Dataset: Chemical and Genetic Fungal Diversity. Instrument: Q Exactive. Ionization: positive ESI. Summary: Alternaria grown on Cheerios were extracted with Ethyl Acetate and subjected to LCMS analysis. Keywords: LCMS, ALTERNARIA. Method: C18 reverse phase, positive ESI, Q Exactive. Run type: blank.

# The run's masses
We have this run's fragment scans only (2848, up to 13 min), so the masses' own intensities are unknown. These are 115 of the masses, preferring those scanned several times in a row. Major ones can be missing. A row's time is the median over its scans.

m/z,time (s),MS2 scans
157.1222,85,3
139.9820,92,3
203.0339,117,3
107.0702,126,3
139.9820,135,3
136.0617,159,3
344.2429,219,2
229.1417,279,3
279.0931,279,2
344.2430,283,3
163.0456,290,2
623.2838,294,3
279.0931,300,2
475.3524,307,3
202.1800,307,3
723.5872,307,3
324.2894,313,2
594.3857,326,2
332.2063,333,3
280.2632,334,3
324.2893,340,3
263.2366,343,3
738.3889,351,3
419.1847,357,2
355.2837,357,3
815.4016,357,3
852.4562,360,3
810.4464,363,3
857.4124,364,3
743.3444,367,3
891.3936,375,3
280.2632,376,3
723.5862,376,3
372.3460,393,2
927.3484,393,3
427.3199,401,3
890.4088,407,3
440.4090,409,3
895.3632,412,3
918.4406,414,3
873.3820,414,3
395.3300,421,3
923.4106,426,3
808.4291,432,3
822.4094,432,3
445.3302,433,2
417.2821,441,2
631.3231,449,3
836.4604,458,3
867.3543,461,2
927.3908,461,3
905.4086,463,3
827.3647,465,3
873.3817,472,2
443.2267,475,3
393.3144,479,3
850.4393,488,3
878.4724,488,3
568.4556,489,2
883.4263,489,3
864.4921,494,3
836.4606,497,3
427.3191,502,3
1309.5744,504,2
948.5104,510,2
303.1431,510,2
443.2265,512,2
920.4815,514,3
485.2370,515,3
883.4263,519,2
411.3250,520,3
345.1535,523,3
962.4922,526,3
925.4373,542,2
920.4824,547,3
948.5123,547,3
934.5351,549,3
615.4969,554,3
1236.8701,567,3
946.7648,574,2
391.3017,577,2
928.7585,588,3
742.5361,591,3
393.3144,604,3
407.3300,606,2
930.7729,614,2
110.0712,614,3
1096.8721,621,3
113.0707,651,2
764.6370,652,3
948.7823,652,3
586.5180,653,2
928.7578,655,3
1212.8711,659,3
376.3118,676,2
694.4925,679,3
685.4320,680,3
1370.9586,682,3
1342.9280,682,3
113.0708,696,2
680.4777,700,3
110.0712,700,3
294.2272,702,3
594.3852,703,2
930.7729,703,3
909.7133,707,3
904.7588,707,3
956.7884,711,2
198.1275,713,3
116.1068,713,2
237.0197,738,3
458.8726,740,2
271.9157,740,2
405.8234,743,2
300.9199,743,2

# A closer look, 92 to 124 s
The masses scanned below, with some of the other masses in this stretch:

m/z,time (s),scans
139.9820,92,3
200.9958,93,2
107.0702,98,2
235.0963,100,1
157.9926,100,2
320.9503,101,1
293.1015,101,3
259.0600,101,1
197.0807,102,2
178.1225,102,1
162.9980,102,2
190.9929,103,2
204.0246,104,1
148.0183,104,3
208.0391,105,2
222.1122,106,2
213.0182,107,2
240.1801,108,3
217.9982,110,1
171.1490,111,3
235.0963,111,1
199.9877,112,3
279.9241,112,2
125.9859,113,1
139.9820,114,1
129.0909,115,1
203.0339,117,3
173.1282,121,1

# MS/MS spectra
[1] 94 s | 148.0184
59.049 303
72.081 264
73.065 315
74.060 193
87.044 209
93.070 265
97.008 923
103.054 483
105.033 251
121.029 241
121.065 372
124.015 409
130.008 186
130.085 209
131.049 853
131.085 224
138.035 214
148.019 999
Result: Best ion formula, uncertain: C11H2N+. Possibly formed in the source.

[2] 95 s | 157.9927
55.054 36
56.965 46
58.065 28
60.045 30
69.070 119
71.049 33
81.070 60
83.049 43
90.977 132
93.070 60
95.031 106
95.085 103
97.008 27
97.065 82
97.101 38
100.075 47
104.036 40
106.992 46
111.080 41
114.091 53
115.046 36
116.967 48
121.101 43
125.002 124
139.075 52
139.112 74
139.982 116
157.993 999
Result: Mass differences fit H2O to 139.982.

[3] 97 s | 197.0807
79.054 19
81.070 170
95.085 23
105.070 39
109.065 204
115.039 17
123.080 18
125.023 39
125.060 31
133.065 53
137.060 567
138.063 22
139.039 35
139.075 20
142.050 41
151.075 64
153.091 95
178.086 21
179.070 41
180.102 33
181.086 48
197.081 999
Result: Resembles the [M+H]+ spectrum of Terrein (CCCC1CC(=O)C(=O)C1=O, m/z 155.0703); the precursor differs by +C2H2O. So [M+H]+ of C10H12O4. The scaffold is a hypothesis.
Peaks:
m/z 79.054 C6H7+ (C4H6O4 lost)
m/z 81.070 C6H9+ (C4H4O4 lost)
m/z 109.065 C7H9O+ (C3H4O3 lost)
m/z 123.080 C8H11O+ (C2H2O3 lost)
m/z 133.065 C9H9O+ (CH2O2 + H2O lost)
m/z 137.060 C8H9O2+ (C2H4O2 lost)
m/z 151.075 C9H11O2+ (CH2O2 lost)
m/z 179.070 C10H11O3+ (H2O lost)
m/z 197.081 precursor

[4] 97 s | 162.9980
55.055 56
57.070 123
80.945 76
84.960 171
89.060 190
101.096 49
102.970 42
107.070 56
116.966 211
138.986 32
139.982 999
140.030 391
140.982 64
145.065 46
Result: Likely inorganic or metal-containing ion.

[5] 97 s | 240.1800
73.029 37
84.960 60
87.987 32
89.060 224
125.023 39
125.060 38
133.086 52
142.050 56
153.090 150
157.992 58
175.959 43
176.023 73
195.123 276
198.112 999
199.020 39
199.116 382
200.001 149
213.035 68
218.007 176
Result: Best ion formula, uncertain: C10H26NO5+. This spectrum alone may not be enough to confirm it. Some main peaks are unassigned, so the spectrum may be mixed.

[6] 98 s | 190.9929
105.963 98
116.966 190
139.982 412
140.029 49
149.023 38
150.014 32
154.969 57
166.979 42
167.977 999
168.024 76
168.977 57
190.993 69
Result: Likely inorganic or metal-containing ion.

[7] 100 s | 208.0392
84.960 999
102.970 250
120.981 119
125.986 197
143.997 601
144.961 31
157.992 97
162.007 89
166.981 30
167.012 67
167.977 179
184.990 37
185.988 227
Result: Likely calcium adduct ion: CaC7H10N3O2+.

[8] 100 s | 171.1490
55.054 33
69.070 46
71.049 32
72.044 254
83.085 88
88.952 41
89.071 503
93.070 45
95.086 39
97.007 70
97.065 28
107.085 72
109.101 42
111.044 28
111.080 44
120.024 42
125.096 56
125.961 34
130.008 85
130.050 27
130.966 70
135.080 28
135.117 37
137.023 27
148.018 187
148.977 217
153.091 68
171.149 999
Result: Tentatively 3-Cyclohexyl-1,1-dimethylurea, CN(C)C(=O)NC1CCCCC1 or a related isomer (C9H18N2O, [M+H]+).
Possible structures for C9H18N2O [M+H]+ (probability):
48% 3-Cyclohexyl-1,1-dimethylurea, CN(C)C(=O)NC1CCCCC1
52% something else
Peaks:
m/z 55.054 C4H7+ (C5H12N2O lost)
m/z 69.070 C5H9+ (C4H10N2O lost)
m/z 71.049 C4H7O+ (C5H12N2 lost)
m/z 72.044 C3H6NO+ (C6H13N lost)
m/z 83.085 C6H11+ (C3H8N2O lost)
m/z 89.071 C3H9N2O+ (C6H10 lost)
m/z 93.070 C7H9+
m/z 95.086 C7H11+ (C2H8N2O lost)
m/z 97.065 C6H9O+ (C3H10N2 lost)
m/z 107.085 C8H11+
m/z 109.101 C8H13+ (CH6N2O lost)
m/z 111.080 C7H11O+ (C2H8N2 lost)
m/z 125.096 C8H13O+ (CH6N2 lost)
m/z 171.149 precursor

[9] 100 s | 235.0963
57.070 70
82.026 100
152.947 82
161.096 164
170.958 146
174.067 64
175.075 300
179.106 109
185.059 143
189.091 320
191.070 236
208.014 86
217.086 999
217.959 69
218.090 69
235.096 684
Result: Composition C13H15O4+; not identified further.
Peaks:
m/z 57.070 C4H9+ (C9H6O4 lost)
m/z 161.096 C11H13O+ (C2H2O3 lost)
m/z 175.075 C11H11O2+ (C2H4O2 lost)
m/z 179.106 C11H15O2+ (C2O2 lost)
m/z 185.059 C12H9O2+
m/z 189.091 C12H13O2+ (CH2O2 lost)
m/z 191.070 C11H11O3+ (C2H4O lost)
m/z 217.086 C13H13O3+ (H2O lost)
m/z 235.096 precursor

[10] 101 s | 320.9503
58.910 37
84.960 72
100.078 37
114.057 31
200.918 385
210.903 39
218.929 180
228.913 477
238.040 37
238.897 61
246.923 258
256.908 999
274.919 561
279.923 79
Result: Likely inorganic or metal-containing ion.

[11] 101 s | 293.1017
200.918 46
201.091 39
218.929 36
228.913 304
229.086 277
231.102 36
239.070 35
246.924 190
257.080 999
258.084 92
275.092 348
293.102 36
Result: [M+H]+ of C15H16O6, probably Altenuene, COc1cc(O)c2c(c1)C1=CC(O)C(O)CC1(C)OC2=O.
Possible structures for C15H16O6 [M+H]+ (probability):
81% Altenuene, COc1cc(O)c2c(c1)C1=CC(O)C(O)CC1(C)OC2=O
19% something else
Peaks:
m/z 229.086 C14H13O3+ (CH2O2 + H2O lost)
m/z 257.080 C15H13O4+ (2 H2O lost)
m/z 275.092 C15H15O5+ (H2O lost)
m/z 293.102 precursor

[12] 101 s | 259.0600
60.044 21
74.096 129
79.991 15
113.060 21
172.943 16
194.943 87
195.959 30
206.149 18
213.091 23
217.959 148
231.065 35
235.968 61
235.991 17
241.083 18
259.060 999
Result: Composition C14H11O5+; not identified further. A better scan would help confirm this.

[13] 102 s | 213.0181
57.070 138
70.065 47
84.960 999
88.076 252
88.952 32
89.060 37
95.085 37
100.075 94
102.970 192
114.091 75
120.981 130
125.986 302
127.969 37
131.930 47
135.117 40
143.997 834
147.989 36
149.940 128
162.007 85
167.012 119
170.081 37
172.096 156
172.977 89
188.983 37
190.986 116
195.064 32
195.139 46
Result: Likely calcium adduct ion: CaC6H9N2O4+.

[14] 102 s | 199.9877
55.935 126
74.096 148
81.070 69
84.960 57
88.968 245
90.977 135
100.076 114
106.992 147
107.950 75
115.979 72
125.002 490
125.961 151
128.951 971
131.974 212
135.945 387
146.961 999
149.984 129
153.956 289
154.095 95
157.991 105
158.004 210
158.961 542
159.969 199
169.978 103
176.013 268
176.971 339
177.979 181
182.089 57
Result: Likely iron adduct ion: FeC5H8N2O3+.

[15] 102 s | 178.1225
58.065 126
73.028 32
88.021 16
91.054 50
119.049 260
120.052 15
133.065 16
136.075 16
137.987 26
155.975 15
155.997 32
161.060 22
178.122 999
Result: Composition C11H16NO+; not identified further.
Possible structures for C11H16NO [M]+ (probability):
9% (3-formylphenyl)methyl-trimethylazanium, C[N+](C)(C)Cc1cccc(C=O)c1
9% (2-formylphenyl)methyl-trimethylazanium, C[N+](C)(C)Cc1ccccc1C=O
9% trimethyl(phenacyl)azanium, C[N+](C)(C)CC(=O)c1ccccc1
4% (4-formylphenyl)methyl-trimethylazanium, C[N+](C)(C)Cc1ccc(C=O)cc1
69% something else
Peaks:
m/z 58.065 C3H8N+ (C8H8O lost)
m/z 91.054 C7H7+ (C4H9NO lost)
m/z 119.049 C8H7O+ (C3H9N lost)
m/z 133.065 C9H9O+ (C2H7N lost)
m/z 136.075 C8H10NO+ (C3H6 lost)
m/z 178.122 precursor

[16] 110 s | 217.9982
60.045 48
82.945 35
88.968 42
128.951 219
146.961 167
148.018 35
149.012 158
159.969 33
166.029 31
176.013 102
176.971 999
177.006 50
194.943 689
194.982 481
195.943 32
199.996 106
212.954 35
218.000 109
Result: Likely iron adduct ion: FeC5H10N2O4+. A better scan would help confirm this.

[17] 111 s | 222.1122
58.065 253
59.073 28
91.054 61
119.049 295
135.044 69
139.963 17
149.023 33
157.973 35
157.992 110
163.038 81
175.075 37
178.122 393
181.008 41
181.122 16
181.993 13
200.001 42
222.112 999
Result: Composition C12H16NO3+; not identified further.
Possible structures for C12H16NO3 [M]+ (probability):
8% C[N+](C)(C)C(C(=O)O)C(=O)c1ccccc1 (in silico)
7% C[N+](C)(C)CC(=O)c1ccc(C(=O)O)cc1 (in silico)
85% something else
Peaks:
m/z 58.065 C3H8N+ (C9H8O3 lost)
m/z 91.054 C7H7+ (C5H9NO3 lost)
m/z 119.049 C8H7O+ (C4H9NO2 lost)
m/z 135.044 C8H7O2+ (C4H9NO lost)
m/z 149.023 C8H5O3+ (C4H11N lost)
m/z 163.038 C9H7O3+ (C3H9N lost)
m/z 175.075 C11H11O2+ (CH5NO lost)
m/z 178.122 C11H16NO+ (CO2 lost)
m/z 222.112 precursor

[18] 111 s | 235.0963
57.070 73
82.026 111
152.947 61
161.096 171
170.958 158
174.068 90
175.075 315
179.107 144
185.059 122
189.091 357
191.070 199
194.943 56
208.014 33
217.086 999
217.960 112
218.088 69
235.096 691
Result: Composition C13H15O4+; not identified further.
Peaks:
m/z 57.070 C4H9+ (C9H6O4 lost)
m/z 161.096 C11H13O+ (C2H2O3 lost)
m/z 175.075 C11H11O2+ (C2H4O2 lost)
m/z 179.107 C11H15O2+ (C2O2 lost)
m/z 185.059 C12H9O2+
m/z 189.091 C12H13O2+ (CH2O2 lost)
m/z 191.070 C11H11O3+ (C2H4O lost)
m/z 217.086 C13H13O3+ (H2O lost)
m/z 235.096 precursor

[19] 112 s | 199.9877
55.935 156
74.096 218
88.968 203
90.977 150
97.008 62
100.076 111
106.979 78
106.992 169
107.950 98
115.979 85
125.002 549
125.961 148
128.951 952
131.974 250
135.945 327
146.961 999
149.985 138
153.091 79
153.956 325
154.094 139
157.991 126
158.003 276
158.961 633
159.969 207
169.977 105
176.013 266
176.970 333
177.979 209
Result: Likely iron adduct ion: FeC5H8N2O3+.

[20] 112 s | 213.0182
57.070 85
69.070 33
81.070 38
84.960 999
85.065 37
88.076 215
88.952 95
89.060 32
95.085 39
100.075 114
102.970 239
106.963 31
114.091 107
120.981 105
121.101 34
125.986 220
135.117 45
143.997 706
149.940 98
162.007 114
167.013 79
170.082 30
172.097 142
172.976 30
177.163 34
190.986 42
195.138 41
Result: Likely calcium adduct ion: CaC6H9N2O4+.

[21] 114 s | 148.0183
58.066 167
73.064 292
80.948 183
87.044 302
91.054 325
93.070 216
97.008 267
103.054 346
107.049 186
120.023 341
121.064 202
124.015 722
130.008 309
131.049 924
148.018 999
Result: Mass differences fit H2O to 130.008, CO to 120.023. Low-mass fragments fit 87.044 C4H7O2+.

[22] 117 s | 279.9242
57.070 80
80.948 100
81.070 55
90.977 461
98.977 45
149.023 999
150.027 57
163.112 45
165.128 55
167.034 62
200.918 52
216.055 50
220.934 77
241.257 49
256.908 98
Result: Low-mass fragments fit 57.070 C4H9+.

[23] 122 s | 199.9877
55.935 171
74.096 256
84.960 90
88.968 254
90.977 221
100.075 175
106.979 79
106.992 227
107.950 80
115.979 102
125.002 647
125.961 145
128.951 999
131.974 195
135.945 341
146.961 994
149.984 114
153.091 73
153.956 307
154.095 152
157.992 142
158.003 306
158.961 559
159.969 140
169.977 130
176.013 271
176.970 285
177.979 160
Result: Likely iron adduct ion: FeC5H8N2O3+.

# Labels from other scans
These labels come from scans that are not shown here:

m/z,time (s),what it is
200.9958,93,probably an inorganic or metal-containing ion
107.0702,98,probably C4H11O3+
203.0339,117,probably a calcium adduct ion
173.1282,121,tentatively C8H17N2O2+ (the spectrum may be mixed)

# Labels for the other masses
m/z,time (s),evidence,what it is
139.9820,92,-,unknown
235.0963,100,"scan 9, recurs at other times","C13H15O4+ (perhaps background, or a peak's tail)"
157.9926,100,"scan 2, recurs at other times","unknown (perhaps background, or a peak's tail)"
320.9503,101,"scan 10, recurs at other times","probably an inorganic or metal-containing ion (perhaps background, or a peak's tail)"
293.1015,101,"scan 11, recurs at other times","likely Altenuene, C15H16O6 [M+H]+ (perhaps background, or a peak's tail)"
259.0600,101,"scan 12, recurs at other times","probably C14H11O5+ (perhaps background, or a peak's tail)"
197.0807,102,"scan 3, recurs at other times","probably C10H12O4 [M+H]+ (perhaps background, or a peak's tail)"
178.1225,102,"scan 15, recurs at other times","C11H16NO+ (perhaps background, or a peak's tail)"
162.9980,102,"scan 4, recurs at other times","probably an inorganic or metal-containing ion (perhaps background, or a peak's tail)"
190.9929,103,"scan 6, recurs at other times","probably an inorganic or metal-containing ion (perhaps background, or a peak's tail)"
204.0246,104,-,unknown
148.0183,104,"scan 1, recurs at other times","tentatively C11H2N+ (perhaps background, or a peak's tail)"
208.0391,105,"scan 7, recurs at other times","probably a calcium adduct ion (perhaps background, or a peak's tail)"
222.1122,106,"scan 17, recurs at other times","C12H16NO3+ (perhaps background, or a peak's tail)"
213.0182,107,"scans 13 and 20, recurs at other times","probably a calcium adduct ion (perhaps background, or a peak's tail)"
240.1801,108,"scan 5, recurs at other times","tentatively C10H26NO5+ (the spectrum may be mixed) (perhaps background, or a peak's tail)"
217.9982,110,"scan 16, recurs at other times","probably an iron adduct ion (perhaps background, or a peak's tail)"
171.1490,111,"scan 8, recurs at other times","tentatively 3-Cyclohexyl-1,1-dimethylurea or an isomer, C9H18N2O [M+H]+ (perhaps background, or a peak's tail)"
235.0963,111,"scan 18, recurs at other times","C13H15O4+ (perhaps background, or a peak's tail)"
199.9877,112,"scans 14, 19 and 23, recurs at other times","probably an iron adduct ion (perhaps background, or a peak's tail)"
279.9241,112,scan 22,unknown
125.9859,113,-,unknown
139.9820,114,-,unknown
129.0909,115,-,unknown